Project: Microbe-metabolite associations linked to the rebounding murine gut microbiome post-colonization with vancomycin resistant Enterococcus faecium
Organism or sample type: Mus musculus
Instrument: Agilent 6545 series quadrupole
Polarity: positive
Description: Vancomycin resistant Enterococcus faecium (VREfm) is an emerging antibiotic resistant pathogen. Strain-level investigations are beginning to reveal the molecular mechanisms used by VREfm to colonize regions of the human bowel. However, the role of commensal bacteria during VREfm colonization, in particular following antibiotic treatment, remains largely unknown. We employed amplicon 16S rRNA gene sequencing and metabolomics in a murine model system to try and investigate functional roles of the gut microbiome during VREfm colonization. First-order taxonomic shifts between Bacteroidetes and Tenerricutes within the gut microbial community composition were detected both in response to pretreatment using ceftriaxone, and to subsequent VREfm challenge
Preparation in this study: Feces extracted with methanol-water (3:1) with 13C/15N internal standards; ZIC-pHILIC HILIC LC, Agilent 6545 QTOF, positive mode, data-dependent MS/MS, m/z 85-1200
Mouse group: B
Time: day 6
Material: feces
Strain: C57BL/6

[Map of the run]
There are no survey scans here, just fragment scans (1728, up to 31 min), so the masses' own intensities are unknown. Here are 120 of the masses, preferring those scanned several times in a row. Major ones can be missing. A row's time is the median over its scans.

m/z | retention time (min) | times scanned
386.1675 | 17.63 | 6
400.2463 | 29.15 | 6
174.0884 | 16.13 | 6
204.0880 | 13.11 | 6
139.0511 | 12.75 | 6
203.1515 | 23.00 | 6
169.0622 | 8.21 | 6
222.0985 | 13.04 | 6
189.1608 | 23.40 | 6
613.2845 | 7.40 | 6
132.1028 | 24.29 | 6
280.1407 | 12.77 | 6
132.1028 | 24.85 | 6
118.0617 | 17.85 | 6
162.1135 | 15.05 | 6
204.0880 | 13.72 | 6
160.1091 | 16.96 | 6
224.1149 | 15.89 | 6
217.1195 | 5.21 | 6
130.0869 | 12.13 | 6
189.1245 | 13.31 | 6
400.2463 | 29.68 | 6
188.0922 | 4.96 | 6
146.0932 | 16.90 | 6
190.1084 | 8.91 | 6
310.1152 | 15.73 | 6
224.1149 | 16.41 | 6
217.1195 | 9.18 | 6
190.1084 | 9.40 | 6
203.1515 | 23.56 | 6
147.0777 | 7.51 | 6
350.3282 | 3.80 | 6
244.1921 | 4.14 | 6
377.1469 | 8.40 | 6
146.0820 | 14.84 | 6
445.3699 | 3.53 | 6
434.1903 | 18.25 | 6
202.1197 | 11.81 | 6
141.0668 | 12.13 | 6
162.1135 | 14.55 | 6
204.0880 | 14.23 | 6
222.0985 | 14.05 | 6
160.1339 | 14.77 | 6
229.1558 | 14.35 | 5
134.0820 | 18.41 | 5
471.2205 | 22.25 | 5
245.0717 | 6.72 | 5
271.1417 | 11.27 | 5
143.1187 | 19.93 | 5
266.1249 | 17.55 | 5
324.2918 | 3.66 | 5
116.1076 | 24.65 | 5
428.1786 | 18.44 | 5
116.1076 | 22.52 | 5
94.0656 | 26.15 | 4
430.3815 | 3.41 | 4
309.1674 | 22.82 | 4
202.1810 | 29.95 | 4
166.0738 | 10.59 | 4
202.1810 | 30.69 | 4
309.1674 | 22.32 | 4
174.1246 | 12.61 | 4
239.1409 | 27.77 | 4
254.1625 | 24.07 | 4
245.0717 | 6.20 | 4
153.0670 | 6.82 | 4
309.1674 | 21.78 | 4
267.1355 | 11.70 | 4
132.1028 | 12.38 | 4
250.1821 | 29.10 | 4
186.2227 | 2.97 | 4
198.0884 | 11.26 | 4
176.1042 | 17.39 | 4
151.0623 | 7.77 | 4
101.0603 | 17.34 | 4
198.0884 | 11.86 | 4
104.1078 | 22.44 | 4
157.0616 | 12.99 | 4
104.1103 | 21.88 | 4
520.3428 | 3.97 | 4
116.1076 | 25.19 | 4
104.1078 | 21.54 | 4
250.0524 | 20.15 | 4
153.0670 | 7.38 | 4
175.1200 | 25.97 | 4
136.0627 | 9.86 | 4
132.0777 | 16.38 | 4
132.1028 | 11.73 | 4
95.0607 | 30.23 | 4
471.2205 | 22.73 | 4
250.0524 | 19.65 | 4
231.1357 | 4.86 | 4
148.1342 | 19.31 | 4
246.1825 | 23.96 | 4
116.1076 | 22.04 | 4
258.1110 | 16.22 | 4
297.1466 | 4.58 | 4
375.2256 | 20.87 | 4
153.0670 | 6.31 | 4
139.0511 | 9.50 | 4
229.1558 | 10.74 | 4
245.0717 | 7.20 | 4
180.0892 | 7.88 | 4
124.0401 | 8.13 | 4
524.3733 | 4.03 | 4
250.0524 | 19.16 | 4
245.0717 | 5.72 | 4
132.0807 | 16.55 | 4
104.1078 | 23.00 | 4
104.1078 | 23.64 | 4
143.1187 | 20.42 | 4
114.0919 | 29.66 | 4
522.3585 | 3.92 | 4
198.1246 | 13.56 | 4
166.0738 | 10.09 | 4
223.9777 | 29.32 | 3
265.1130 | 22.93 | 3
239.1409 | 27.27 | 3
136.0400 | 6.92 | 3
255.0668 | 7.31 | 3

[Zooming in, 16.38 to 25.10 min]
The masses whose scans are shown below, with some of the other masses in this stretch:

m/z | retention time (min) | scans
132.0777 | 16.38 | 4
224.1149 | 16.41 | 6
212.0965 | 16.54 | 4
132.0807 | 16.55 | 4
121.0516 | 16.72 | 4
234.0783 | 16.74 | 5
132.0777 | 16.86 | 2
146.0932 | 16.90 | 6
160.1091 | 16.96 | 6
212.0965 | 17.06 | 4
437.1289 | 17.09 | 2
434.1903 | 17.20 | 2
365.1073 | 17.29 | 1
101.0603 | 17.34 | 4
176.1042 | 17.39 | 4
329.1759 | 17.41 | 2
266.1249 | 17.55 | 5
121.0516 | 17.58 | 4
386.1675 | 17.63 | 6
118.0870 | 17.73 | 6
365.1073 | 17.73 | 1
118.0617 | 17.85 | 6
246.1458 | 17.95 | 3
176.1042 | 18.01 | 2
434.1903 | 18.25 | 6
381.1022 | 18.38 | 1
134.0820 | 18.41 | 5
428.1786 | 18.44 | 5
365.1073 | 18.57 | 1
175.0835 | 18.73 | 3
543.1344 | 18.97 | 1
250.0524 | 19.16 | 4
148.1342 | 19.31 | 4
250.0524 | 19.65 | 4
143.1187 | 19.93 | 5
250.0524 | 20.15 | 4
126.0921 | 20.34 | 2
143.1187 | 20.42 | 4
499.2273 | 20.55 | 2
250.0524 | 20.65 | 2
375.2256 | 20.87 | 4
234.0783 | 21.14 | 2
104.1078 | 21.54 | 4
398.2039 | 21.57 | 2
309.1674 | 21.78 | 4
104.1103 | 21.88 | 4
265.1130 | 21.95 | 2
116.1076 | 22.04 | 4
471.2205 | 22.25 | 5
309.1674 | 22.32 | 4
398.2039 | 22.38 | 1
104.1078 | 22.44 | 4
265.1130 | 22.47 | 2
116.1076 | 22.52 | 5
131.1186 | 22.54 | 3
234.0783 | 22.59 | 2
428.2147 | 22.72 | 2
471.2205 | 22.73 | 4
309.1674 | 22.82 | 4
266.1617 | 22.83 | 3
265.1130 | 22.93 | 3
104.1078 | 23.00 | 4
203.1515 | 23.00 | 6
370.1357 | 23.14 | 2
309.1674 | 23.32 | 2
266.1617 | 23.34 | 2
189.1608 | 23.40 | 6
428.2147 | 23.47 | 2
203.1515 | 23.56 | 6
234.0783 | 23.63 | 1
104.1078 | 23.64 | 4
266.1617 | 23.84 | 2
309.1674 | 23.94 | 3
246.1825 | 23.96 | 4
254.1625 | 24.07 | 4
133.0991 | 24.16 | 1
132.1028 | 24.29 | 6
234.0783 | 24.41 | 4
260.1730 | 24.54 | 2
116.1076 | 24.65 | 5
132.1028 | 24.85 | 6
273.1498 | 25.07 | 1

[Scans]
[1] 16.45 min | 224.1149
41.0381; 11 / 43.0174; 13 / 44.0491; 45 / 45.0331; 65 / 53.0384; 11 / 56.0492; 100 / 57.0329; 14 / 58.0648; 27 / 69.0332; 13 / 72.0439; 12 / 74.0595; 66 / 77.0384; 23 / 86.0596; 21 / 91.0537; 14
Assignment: C8H18NO6+; most likely C8H17NO6 as [M+H]+. No structure assigned. This scan alone may not settle the call. (p = 0.71).
Assigned peaks: 41.0381: C3H5+ | 43.0174: C2H3O+ | 44.0491: C2H6N+ | 45.0331: C2H5O+ | 53.0384: C4H5+ | 56.0492: C3H6N+ | 57.0329: C3H5O+ | 58.0648: C3H8N+ | 69.0332: C4H5O+ | 72.0439: C3H6NO+ | 74.0595: C3H8NO+ | 77.0384: C6H5+ | 86.0596: C4H8NO+ | 91.0537: C7H7+

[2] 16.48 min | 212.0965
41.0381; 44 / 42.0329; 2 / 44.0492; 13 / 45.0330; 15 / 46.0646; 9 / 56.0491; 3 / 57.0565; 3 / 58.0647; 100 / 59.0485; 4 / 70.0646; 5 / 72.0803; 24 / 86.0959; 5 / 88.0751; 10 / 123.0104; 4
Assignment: Likely C[N+](C)(CCO)CCCS(=O)(=O)[O-] (C7H18NO4S, [M]+). (p = 0.81). Class: Organic sulfonic acids and derivatives.
Candidates for C7H17NO4S [M]+, with the chance of each: 81% C[N+](C)(CCO)CCCS(=O)(=O)[O-] | 19% not listed
Assigned peaks: 41.0381: C3H5+ | 44.0492: C2H6N+ | 45.0330: C2H5O+ | 46.0646: C2H8N+ | 58.0647: C3H8N+ dimethyliminium | 59.0485: C3H7O+ | 70.0646: C4H8N+ | 72.0803: C4H10N+ | 86.0959: C5H12N+ | 88.0751: C4H10NO+

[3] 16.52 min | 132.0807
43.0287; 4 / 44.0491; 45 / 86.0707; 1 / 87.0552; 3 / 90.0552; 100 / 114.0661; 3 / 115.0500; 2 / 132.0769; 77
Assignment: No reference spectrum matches. No confident formula.

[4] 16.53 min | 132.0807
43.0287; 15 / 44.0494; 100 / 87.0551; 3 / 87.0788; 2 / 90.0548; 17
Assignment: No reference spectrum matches. No confident formula.

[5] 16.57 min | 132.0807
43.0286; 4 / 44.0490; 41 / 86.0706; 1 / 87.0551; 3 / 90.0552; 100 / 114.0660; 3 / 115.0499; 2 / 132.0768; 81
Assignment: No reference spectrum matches. No confident formula.

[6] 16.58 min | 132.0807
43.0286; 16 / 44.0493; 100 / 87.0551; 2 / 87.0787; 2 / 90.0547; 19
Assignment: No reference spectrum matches. No confident formula.

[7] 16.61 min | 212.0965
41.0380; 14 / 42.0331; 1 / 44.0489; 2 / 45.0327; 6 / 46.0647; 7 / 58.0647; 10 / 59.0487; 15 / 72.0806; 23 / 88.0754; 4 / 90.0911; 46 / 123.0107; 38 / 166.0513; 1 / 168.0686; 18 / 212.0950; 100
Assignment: The ion is C7H18NO4S+. (p = 1.00).
Assigned peaks: 41.0380: C3H5+ | 45.0327: C2H5O+ | 46.0647: C2H8N+ | 58.0647: C3H8N+ | 59.0487: C3H7O+ | 72.0806: C4H10N+ | 88.0754: C4H10NO+ | 90.0911: C4H12NO+ | 123.0107: C3H7O3S+ (C4H11NO lost) | 168.0686: C5H14NO3S+ (C2H4O lost) | 212.0950: precursor

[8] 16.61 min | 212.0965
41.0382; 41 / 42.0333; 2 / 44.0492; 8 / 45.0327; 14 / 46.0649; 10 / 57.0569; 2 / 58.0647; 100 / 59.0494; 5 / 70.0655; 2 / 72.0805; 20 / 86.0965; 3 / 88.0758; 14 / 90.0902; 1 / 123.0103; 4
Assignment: Likely C[N+](C)(CCO)CCCS(=O)(=O)[O-] (C7H18NO4S, [M]+). (p = 0.81).
Candidates for C7H17NO4S [M]+, with the chance of each: 81% C[N+](C)(CCO)CCCS(=O)(=O)[O-] | 19% not listed
Assigned peaks: 41.0382: C3H5+ | 44.0492: C2H6N+ | 45.0327: C2H5O+ | 46.0649: C2H8N+ | 58.0647: C3H8N+ dimethyliminium | 59.0494: C3H7O+ | 72.0805: C4H10N+ | 88.0758: C4H10NO+

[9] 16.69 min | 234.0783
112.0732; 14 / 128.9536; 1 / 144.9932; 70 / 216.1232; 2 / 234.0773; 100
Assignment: Ion formula probably C7H17NNaO4S+. (p = 0.68). Class: Organic sulfonic acids and derivatives.
Candidates for C7H17NO4S [M+Na]+, with the chance of each: 49% C[N+](C)(CCO)CCCS(=O)(=O)[O-] | 51% not listed
Assigned peaks: 112.0732: C4H11NNaO+ | 144.9932: C3H6NaO3S+ (C4H11NO lost) | 234.0773: precursor

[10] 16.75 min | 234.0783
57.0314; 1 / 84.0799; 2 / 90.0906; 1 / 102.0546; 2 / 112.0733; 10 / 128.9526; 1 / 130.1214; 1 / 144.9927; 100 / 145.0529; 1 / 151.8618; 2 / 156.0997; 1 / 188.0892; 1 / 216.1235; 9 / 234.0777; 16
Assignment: C7H17NNaO4S+; most likely C7H17NO4S as [M+Na]+. No structure assigned. (p = 0.86).
Candidates for C7H17NO4S [M+Na]+, with the chance of each: 50% C[N+](C)(CCO)CCCS(=O)(=O)[O-] | 50% not listed
Assigned peaks: 112.0733: C4H11NNaO+ | 144.9927: C3H6NaO3S+ (C4H11NO lost) | 234.0777: precursor

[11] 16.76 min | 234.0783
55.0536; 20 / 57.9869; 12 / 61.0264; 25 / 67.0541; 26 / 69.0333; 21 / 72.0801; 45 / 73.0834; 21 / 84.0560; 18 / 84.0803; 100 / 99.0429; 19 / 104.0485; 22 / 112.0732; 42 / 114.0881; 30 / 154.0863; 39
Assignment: C7H17NNaO4S+; most likely C7H17NO4S as [M+Na]+. No structure assigned. (p = 0.84). Class: Organic sulfonic acids and derivatives. This scan alone may not settle the call.
Candidates for C7H17NO4S [M+Na]+, with the chance of each: 43% C[N+](C)(CCO)CCCS(=O)(=O)[O-] | 57% not listed
Assigned peaks: 55.0536: C4H7+ | 67.0541: C5H7+ | 69.0333: C4H5O+ | 72.0801: C4H10N+ | 84.0803: C5H10N+ | 104.0485: C7H6N+ | 112.0732: C4H11NNaO+

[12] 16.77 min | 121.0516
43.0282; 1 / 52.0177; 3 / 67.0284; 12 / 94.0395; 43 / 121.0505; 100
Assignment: Likely Purine, c1ncc2nc[nH]c2n1 (C5H4N4, [M+H]+). (p = 0.86).
Candidates for C5H4N4 [M+H]+, with the chance of each: 86% Purine, c1ncc2nc[nH]c2n1 | 14% not listed
Assigned peaks: 52.0177: C3H2N+ (C2H3N3 lost) | 67.0284: C3H3N2+ (C2H2N2 lost) | 94.0395: C4H4N3+ (HCN lost) | 121.0505: precursor

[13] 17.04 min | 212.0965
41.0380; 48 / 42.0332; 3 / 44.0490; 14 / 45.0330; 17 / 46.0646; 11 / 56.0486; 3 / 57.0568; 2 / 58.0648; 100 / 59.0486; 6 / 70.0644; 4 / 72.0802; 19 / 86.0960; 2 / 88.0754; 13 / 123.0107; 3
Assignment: Likely C[N+](C)(CCO)CCCS(=O)(=O)[O-] (C7H18NO4S, [M]+). (p = 0.81).
Candidates for C7H17NO4S [M]+, with the chance of each: 81% C[N+](C)(CCO)CCCS(=O)(=O)[O-] | 19% not listed
Assigned peaks: 41.0380: C3H5+ | 44.0490: C2H6N+ | 45.0330: C2H5O+ | 46.0646: C2H8N+ | 58.0648: C3H8N+ dimethyliminium | 59.0486: C3H7O+ | 70.0644: C4H8N+ | 72.0802: C4H10N+ | 88.0754: C4H10NO+

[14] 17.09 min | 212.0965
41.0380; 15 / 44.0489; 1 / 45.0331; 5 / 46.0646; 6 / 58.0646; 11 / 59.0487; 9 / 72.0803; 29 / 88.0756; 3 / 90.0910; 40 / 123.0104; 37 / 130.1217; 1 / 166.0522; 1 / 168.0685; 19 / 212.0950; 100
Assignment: The ion is C7H18NO4S+. (p = 1.00).
Assigned peaks: 41.0380: C3H5+ | 45.0331: C2H5O+ | 46.0646: C2H8N+ | 58.0646: C3H8N+ | 59.0487: C3H7O+ | 72.0803: C4H10N+ | 88.0756: C4H10NO+ | 90.0910: C4H12NO+ | 123.0104: C3H7O3S+ (C4H11NO lost) | 168.0685: C5H14NO3S+ (C2H4O lost) | 212.0950: precursor

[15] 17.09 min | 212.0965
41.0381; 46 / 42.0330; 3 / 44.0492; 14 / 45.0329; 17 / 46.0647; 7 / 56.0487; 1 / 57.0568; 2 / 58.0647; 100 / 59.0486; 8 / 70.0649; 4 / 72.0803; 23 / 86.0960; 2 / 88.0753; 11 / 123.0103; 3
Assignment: Likely C[N+](C)(CCO)CCCS(=O)(=O)[O-] (C7H18NO4S, [M]+). (p = 0.81).
Candidates for C7H17NO4S [M]+, with the chance of each: 81% C[N+](C)(CCO)CCCS(=O)(=O)[O-] | 19% not listed
Assigned peaks: 41.0381: C3H5+ | 44.0492: C2H6N+ | 45.0329: C2H5O+ | 46.0647: C2H8N+ | 58.0647: C3H8N+ dimethyliminium | 59.0486: C3H7O+ | 70.0649: C4H8N+ | 72.0803: C4H10N+ | 88.0753: C4H10NO+

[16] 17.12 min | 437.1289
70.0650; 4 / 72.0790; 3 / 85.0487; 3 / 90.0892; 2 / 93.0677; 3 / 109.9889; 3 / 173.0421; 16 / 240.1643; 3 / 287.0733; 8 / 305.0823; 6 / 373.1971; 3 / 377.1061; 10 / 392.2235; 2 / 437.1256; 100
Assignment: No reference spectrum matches. No confident formula. By mass alone: 70.0650 C4H8N+. Commonly read as 70.0650 (proline immonium), though other structures fit.

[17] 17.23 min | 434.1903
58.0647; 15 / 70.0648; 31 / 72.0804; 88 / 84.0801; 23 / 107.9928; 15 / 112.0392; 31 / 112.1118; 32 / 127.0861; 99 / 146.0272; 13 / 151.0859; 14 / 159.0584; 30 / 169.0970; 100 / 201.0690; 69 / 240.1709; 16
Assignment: C17H32N5O4S2+; most likely C17H31N5O4S2 as [M+H]+. No structure assigned. (p = 0.83).
Assigned peaks: 58.0647: C3H8N+ | 70.0648: C4H8N+ | 72.0804: C4H10N+ | 84.0801: C5H10N+ | 107.9928: C2H6NS2+ | 112.0392: C5H6NO2+ | 112.1118: C7H14N+ | 127.0861: C6H11N2O+ | 146.0272: C5H8NO2S+ | 151.0859: C8H11N2O+ | 159.0584: C6H11N2OS+ | 169.0970: C8H13N2O2+ | 240.1709: C12H22N3O2+

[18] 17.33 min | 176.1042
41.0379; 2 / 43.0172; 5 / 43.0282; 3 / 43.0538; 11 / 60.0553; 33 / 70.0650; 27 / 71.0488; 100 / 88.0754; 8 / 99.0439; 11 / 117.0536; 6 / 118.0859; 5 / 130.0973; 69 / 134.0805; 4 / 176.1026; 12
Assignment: Tentatively 5-Guanidino-2-hydroxypentanoic acid, N=C(N)NCCCC(O)C(=O)O (C6H13N3O3, [M+H]+). (p = 0.62).
Candidates for C6H13N3O3 [M+H]+, with the chance of each: 62% 5-Guanidino-2-hydroxypentanoic acid, N=C(N)NCCCC(O)C(=O)O | 38% not listed
Assigned peaks: 43.0172: C2H3O+ | 43.0538: C3H7+ | 70.0650: C4H8N+ | 71.0488: C4H7O+ | 88.0754: C4H10NO+ (C2H4N2O2 lost) | 99.0439: C5H7O2+ (CH7N3O lost) | 117.0536: C5H9O3+ (CH5N3 lost) | 118.0859: C5H12NO2+ (CH2N2O lost) | 130.0973: C5H12N3O+ (CH2O2 lost) | 134.0805: C5H12NO3+ (CH2N2 lost) | 176.1026: precursor

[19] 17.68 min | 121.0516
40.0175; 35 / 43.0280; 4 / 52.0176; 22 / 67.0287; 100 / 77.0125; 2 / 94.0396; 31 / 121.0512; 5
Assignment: [M+H]+, C5H4N4, c1ncc2nc[nH]c2n1, Purine [level 2].
Assigned peaks: 40.0175: C2H2N+ (C3H3N3 lost) | 52.0176: C3H2N+ (C2H3N3 lost) | 67.0287: C3H3N2+ (C2H2N2 lost) | 94.0396: C4H4N3+ (HCN lost) | 121.0512: precursor

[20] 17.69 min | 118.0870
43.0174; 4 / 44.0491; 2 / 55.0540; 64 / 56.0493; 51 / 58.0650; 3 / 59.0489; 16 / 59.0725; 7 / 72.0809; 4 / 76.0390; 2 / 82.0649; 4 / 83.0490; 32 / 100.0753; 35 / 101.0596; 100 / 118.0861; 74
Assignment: Formula C5H11NO2, ion [M+H]+. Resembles 5-aminopentanoate (NCCCCC(=O)O) but not peak for peak; possibly an isomer. The isomer 3-Amino-2,2-dimethylpropanoic acid (CC(C)(CN)C(=O)O) fits about as well.
Assigned peaks: 43.0174: C2H3O+ (C3H9NO lost) | 44.0491: C2H6N+ (C3H6O2 lost) | 55.0540: C4H7+ (CH5NO2 lost) | 56.0493: C3H6N+ (C2H6O2 lost) | 59.0489: C3H7O+ (C2H5NO lost) | 72.0809: C4H10N+ (CH2O2 lost) | 82.0649: C5H8N+ (2 H2O lost) | 83.0490: C5H7O+ (H2O + NH3 lost) | 100.0753: C5H10NO+ (H2O lost) | 101.0596: C5H9O2+ (NH3 lost) | 118.0861: precursor

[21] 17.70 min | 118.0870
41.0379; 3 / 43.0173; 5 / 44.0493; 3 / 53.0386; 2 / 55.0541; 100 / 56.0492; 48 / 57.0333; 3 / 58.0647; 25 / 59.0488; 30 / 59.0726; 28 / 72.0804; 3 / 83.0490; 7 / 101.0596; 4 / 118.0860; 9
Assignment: C5H11NO2, [M+H]+: 5-aminopentanoate or an isomer (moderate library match). NCCCCC(=O)O.
Assigned peaks: 41.0379: C3H5+ (C2H7NO2 lost) | 43.0173: C2H3O+ (C3H9NO lost) | 44.0493: C2H6N+ (C3H6O2 lost) | 53.0386: C4H5+ | 55.0541: C4H7+ (CH5NO2 lost) | 56.0492: C3H6N+ (C2H6O2 lost) | 57.0333: C3H5O+ (C2H7NO lost) | 59.0488: C3H7O+ (C2H5NO lost) | 72.0804: C4H10N+ (CH2O2 lost) | 83.0490: C5H7O+ (H2O + NH3 lost) | 101.0596: C5H9O2+ (NH3 lost) | 118.0860: precursor

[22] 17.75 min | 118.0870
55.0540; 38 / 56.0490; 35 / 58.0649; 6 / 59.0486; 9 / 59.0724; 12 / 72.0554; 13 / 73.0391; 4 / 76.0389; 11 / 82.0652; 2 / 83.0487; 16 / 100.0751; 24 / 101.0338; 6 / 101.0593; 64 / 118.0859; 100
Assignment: Formula C5H11NO2, ion [M+H]+. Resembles 5-aminopentanoate (C(CCN)CC(=O)O) but not peak for peak; possibly an isomer. Could also be 3-Amino-2,2-dimethylpropanoic acid (CC(C)(CN)C(=O)O).
Assigned peaks: 55.0540: C4H7+ (CH5NO2 lost) | 56.0490: C3H6N+ (C2H6O2 lost) | 58.0649: C3H8N+ (C2H4O2 lost) | 59.0486: C3H7O+ (C2H5NO lost) | 82.0652: C5H8N+ (2 H2O lost) | 83.0487: C5H7O+ (H2O + NH3 lost) | 100.0751: C5H10NO+ (H2O lost) | 101.0593: C5H9O2+ (NH3 lost) | 118.0859: precursor

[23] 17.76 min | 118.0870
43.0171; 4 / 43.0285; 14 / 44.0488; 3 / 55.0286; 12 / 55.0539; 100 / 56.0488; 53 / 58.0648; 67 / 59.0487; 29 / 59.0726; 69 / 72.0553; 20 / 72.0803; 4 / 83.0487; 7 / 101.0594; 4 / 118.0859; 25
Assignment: Level 3: C5H11NO2 | [M+H]+ | 5-aminopentanoate or isomer | NCCCCC(=O)O.
Assigned peaks: 55.0539: C4H7+ (CH5NO2 lost) | 56.0488: C3H6N+ (C2H6O2 lost) | 58.0648: C3H8N+ (C2H4O2 lost) | 59.0487: C3H7O+ (C2H5NO lost) | 83.0487: C5H7O+ (H2O + NH3 lost) | 101.0594: C5H9O2+ (NH3 lost) | 118.0859: precursor

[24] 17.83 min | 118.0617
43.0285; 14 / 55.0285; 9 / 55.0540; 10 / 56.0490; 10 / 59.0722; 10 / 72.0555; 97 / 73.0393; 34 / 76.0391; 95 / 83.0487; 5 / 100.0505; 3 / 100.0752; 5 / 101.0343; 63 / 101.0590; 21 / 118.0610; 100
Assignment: C3H8N3O2+; most likely C3H7N3O2 as [M+H]+. No structure assigned. (p = 0.98).
Assigned peaks: 55.0285: C2H3N2+ (CH5NO2 lost) | 73.0393: C2H5N2O+ (CH3NO lost) | 76.0391: C2H6NO2+ (CH2N2 lost) | 101.0343: C3H5N2O2+ (NH3 lost) | 118.0610: precursor

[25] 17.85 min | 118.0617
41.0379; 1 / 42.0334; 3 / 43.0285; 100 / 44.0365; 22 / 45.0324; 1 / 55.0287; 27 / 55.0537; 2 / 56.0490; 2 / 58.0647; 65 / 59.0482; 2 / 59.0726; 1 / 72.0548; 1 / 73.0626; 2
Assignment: C3H8N3O2+; most likely C3H7N3O2 as [M+H]+. No structure assigned. (p = 0.95).
Assigned peaks: 55.0287: C2H3N2+ (CH5NO2 lost)

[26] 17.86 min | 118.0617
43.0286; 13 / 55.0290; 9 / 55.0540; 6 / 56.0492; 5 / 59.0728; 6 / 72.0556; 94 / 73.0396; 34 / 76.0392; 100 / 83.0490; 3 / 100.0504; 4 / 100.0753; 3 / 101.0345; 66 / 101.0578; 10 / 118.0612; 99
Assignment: C3H8N3O2+; most likely C3H7N3O2 as [M+H]+. No structure assigned. (p = 0.99).
Assigned peaks: 55.0290: C2H3N2+ (CH5NO2 lost) | 73.0396: C2H5N2O+ (CH3NO lost) | 76.0392: C2H6NO2+ (CH2N2 lost) | 101.0345: C3H5N2O2+ (NH3 lost) | 118.0612: precursor

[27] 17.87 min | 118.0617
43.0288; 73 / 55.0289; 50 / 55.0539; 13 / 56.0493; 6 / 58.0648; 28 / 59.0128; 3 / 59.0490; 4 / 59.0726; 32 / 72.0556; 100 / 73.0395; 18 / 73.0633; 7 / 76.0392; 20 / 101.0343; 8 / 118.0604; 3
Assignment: C3H8N3O2+; most likely C3H7N3O2 as [M+H]+. No structure assigned. (p = 1.00). Class: Carboxylic acids and derivatives.
Assigned peaks: 55.0289: C2H3N2+ (CH5NO2 lost) | 73.0395: C2H5N2O+ (CH3NO lost) | 76.0392: C2H6NO2+ (CH2N2 lost) | 101.0343: C3H5N2O2+ (NH3 lost) | 118.0604: precursor

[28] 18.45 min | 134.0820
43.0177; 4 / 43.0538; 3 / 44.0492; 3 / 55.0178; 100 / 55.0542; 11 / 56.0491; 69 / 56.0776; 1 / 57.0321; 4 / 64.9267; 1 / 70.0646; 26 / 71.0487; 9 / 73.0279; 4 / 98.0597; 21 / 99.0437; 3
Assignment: Tentatively 5-amino-4-hydroxypentanoic acid, NCC(O)CCC(=O)O (C5H11NO3, [M+H]+). (p = 0.52).
Candidates for C5H11NO3 [M+H]+, with the chance of each: 52% 5-amino-4-hydroxypentanoic acid, NCC(O)CCC(=O)O | 21% 5-amino-5-hydroxypentanoic acid, NC(O)CCCC(=O)O | 4% 4-amino-4-hydroxy-3-methylbutanoic acid, CC(CC(=O)O)C(N)O | 23% not listed
Assigned peaks: 55.0178: C3H3O+ | 55.0542: C4H7+ (CH5NO3 lost) | 56.0491: C3H6N+ (C2H6O3 lost) | 70.0646: C4H8N+ (CH2O2 + H2O lost) | 71.0487: C4H7O+ (CH5NO2 lost) | 98.0597: C5H8NO+ (2 H2O lost)

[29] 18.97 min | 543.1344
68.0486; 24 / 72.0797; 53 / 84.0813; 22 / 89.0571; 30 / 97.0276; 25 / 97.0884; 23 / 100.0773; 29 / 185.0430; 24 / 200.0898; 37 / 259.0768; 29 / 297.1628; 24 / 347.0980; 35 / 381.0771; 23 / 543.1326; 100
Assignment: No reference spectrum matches. No confident formula. Losses from the precursor: C6H10O5 to 381.0771.

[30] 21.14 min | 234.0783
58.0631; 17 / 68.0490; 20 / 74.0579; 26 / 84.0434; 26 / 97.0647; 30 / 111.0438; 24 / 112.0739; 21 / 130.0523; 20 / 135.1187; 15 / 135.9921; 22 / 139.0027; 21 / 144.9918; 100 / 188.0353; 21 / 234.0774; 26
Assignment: C7H17NNaO4S+; most likely C7H17NO4S as [M+Na]+. No structure assigned. This scan alone may not settle the call. (p = 0.92).
Candidates for C7H17NO4S [M+Na]+, with the chance of each: 48% C[N+](C)(CCO)CCCS(=O)(=O)[O-] | 52% not listed
Assigned peaks: 68.0490: C4H6N+ | 84.0434: C4H6NO+ | 97.0647: C6H9O+ | 111.0438: C6H7O2+ | 112.0739: C4H11NNaO+ | 144.9918: C3H6NaO3S+ (C4H11NO lost) | 188.0353: C5H11NNaO3S+ (C2H6O lost) | 234.0774: precursor

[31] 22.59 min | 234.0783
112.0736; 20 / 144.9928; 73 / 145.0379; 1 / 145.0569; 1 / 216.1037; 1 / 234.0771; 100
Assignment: C7H17NNaO4S+; most likely C7H17NO4S as [M+Na]+. No structure assigned. (p = 0.87). Class: Organic sulfonic acids and derivatives.
Candidates for C7H17NO4S [M+Na]+, with the chance of each: 51% C[N+](C)(CCO)CCCS(=O)(=O)[O-] | 49% not listed
Assigned peaks: 112.0736: C4H11NNaO+ | 144.9928: C3H6NaO3S+ (C4H11NO lost) | 234.0771: precursor

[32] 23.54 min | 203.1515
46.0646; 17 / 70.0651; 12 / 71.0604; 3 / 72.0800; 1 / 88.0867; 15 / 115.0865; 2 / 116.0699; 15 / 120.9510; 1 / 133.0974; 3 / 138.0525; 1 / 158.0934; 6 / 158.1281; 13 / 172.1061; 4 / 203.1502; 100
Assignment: Tentatively Symmetric dimethylarginine, CN=C(NC)NCCCC(N)C(=O)O (C8H18N4O2, [M+H]+). (p = 0.52).
Candidates for C8H18N4O2 [M+H]+, with the chance of each: 52% Symmetric dimethylarginine, CN=C(NC)NCCCC(N)C(=O)O | 12% N,N-dimethylarginine, [H]N=C(NCCCC(N)C(=O)O)N(C)C | 36% not listed
Assigned peaks: 46.0646: C2H8N+ | 70.0651: C4H8N+ | 71.0604: C3H7N2+ | 72.0800: C4H10N+ | 88.0867: C3H10N3+ | 115.0865: C5H11N2O+ (C3H8N2O lost) | 116.0699: C5H10NO2+ (C3H9N3 lost) | 133.0974: C5H13N2O2+ (C3H6N2 lost) | 158.1281: C7H16N3O+ (CH3NO lost) | 203.1502: precursor

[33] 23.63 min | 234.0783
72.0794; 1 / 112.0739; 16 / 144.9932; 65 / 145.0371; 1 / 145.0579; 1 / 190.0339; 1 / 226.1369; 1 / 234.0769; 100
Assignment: C7H17NNaO4S+; most likely C7H17NO4S as [M+Na]+. No structure assigned. (p = 0.87). Class: Organic sulfonic acids and derivatives.
Candidates for C7H17NO4S [M+Na]+, with the chance of each: 50% C[N+](C)(CCO)CCCS(=O)(=O)[O-] | 50% not listed
Assigned peaks: 112.0739: C4H11NNaO+ | 144.9932: C3H6NaO3S+ (C4H11NO lost) | 234.0769: precursor

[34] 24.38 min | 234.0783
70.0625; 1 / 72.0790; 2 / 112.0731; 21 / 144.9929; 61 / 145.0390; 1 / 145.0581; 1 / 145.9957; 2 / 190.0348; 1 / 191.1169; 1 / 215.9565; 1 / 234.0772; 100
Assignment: C7H17NNaO4S+; most likely C7H17NO4S as [M+Na]+. No structure assigned. (p = 0.86). Class: Organic sulfonic acids and derivatives.
Candidates for C7H17NO4S [M+Na]+, with the chance of each: 50% C[N+](C)(CCO)CCCS(=O)(=O)[O-] | 50% not listed
Assigned peaks: 112.0731: C4H11NNaO+ | 144.9929: C3H6NaO3S+ (C4H11NO lost) | 234.0772: precursor

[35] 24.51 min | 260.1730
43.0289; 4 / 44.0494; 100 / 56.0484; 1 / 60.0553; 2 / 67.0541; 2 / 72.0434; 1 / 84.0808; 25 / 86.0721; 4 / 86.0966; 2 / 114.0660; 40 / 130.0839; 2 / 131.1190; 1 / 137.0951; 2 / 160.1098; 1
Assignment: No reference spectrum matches. Formula candidates: C10H22N5O3+, score 0.25. By mass alone: 114.0660 C4H8N3O+, 84.0808 C5H10N+, 44.0494 C2H6N+. Commonly read as 84.0808 (lysine or pipecolate immonium), though other structures fit.

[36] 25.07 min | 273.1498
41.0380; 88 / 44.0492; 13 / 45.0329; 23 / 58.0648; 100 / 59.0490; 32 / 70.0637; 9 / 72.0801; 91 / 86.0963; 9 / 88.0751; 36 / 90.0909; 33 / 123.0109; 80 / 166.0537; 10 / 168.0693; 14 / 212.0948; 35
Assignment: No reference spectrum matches. No confident formula. By mass alone: 59.0490 C3H7O+, 58.0648 C3H8N+, 44.0492 C2H6N+, 41.0380 C3H5+.

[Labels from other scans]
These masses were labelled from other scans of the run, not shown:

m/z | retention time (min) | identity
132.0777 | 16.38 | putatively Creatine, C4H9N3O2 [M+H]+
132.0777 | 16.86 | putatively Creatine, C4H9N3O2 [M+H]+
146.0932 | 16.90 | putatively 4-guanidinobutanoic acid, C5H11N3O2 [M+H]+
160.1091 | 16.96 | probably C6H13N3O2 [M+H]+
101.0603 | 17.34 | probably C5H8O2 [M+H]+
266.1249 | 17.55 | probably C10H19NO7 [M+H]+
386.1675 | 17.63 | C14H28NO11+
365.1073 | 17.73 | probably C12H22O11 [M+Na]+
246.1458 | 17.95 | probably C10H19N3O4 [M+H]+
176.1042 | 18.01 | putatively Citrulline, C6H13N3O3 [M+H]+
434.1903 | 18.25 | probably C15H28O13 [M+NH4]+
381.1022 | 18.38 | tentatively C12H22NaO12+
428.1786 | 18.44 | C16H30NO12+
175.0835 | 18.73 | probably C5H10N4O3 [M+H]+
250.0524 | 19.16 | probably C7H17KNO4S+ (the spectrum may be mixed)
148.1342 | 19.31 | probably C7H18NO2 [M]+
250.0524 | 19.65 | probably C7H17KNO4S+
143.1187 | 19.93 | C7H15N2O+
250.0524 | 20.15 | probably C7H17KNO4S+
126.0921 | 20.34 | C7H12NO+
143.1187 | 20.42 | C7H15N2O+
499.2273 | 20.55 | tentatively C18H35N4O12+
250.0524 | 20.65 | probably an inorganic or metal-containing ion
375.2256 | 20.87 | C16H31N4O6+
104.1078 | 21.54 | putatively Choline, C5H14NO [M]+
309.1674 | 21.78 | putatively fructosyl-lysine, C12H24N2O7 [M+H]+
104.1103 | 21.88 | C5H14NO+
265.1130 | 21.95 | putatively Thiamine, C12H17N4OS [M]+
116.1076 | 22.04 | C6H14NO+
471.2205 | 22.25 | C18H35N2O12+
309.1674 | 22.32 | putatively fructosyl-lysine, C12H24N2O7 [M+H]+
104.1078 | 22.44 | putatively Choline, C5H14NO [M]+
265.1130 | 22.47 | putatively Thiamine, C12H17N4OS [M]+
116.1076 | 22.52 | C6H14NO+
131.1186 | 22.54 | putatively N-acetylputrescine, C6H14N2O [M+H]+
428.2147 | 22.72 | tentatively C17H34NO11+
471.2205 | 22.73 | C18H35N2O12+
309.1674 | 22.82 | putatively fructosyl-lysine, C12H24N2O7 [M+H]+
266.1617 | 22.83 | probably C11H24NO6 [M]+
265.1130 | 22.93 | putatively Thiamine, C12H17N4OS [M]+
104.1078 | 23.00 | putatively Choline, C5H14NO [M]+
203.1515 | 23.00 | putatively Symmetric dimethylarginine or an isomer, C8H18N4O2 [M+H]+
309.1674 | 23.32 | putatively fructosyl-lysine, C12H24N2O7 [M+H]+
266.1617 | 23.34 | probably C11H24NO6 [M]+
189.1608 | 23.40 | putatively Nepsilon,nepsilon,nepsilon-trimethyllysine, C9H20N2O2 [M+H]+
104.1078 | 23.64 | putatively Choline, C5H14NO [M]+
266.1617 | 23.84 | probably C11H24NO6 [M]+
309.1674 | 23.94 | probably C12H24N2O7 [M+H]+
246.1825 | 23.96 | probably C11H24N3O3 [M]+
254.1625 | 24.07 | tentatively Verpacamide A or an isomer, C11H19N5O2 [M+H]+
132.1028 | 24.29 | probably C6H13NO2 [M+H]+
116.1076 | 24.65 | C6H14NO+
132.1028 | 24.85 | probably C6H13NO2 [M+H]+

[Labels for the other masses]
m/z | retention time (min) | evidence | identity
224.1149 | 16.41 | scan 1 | probably C8H17NO6 [M+H]+
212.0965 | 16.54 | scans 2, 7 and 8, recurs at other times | likely C[N+](C)(CCO)CCCS(=O)(=O)[O-], C7H18NO4S [M]+, usually a lab contaminant (perhaps background, or a peak's tail)
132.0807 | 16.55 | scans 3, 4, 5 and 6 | not assigned
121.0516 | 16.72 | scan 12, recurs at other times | likely Purine, C5H4N4 [M+H]+ (perhaps background, or a peak's tail)
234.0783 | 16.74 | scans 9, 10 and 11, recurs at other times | probably C7H17NO4S [M+Na]+ (perhaps background, or a peak's tail)
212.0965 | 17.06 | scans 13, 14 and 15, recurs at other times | likely C[N+](C)(CCO)CCCS(=O)(=O)[O-], C7H18NO4S [M]+, usually a lab contaminant (perhaps background, or a peak's tail)
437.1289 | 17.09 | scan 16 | not assigned
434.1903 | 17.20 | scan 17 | probably C17H31N5O4S2 [M+H]+
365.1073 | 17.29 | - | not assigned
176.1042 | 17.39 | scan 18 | tentatively 5-Guanidino-2-hydroxypentanoic acid, C6H13N3O3 [M+H]+
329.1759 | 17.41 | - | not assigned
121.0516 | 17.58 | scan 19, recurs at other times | putatively Purine, C5H4N4 [M+H]+ (perhaps background, or a peak's tail)
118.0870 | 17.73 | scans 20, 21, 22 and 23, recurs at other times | tentatively 5-aminopentanoate or an isomer, C5H11NO2 [M+H]+ (perhaps background, or a peak's tail)
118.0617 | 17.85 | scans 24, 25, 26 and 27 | probably C3H7N3O2 [M+H]+
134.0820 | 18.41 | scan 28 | tentatively 5-amino-4-hydroxypentanoic acid, C5H11NO3 [M+H]+
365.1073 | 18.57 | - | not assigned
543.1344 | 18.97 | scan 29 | not assigned
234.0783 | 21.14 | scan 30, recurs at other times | probably C7H17NO4S [M+Na]+ (perhaps background, or a peak's tail)
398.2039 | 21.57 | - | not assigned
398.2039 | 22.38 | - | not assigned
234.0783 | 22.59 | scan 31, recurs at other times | probably C7H17NO4S [M+Na]+ (perhaps background, or a peak's tail)
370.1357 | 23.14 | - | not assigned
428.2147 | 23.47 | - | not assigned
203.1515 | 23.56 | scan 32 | tentatively Symmetric dimethylarginine, C8H18N4O2 [M+H]+
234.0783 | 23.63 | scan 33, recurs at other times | probably C7H17NO4S [M+Na]+ (perhaps background, or a peak's tail)
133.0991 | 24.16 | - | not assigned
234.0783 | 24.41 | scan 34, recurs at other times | probably C7H17NO4S [M+Na]+ (perhaps background, or a peak's tail)
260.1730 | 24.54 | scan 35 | not assigned
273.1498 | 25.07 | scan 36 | not assigned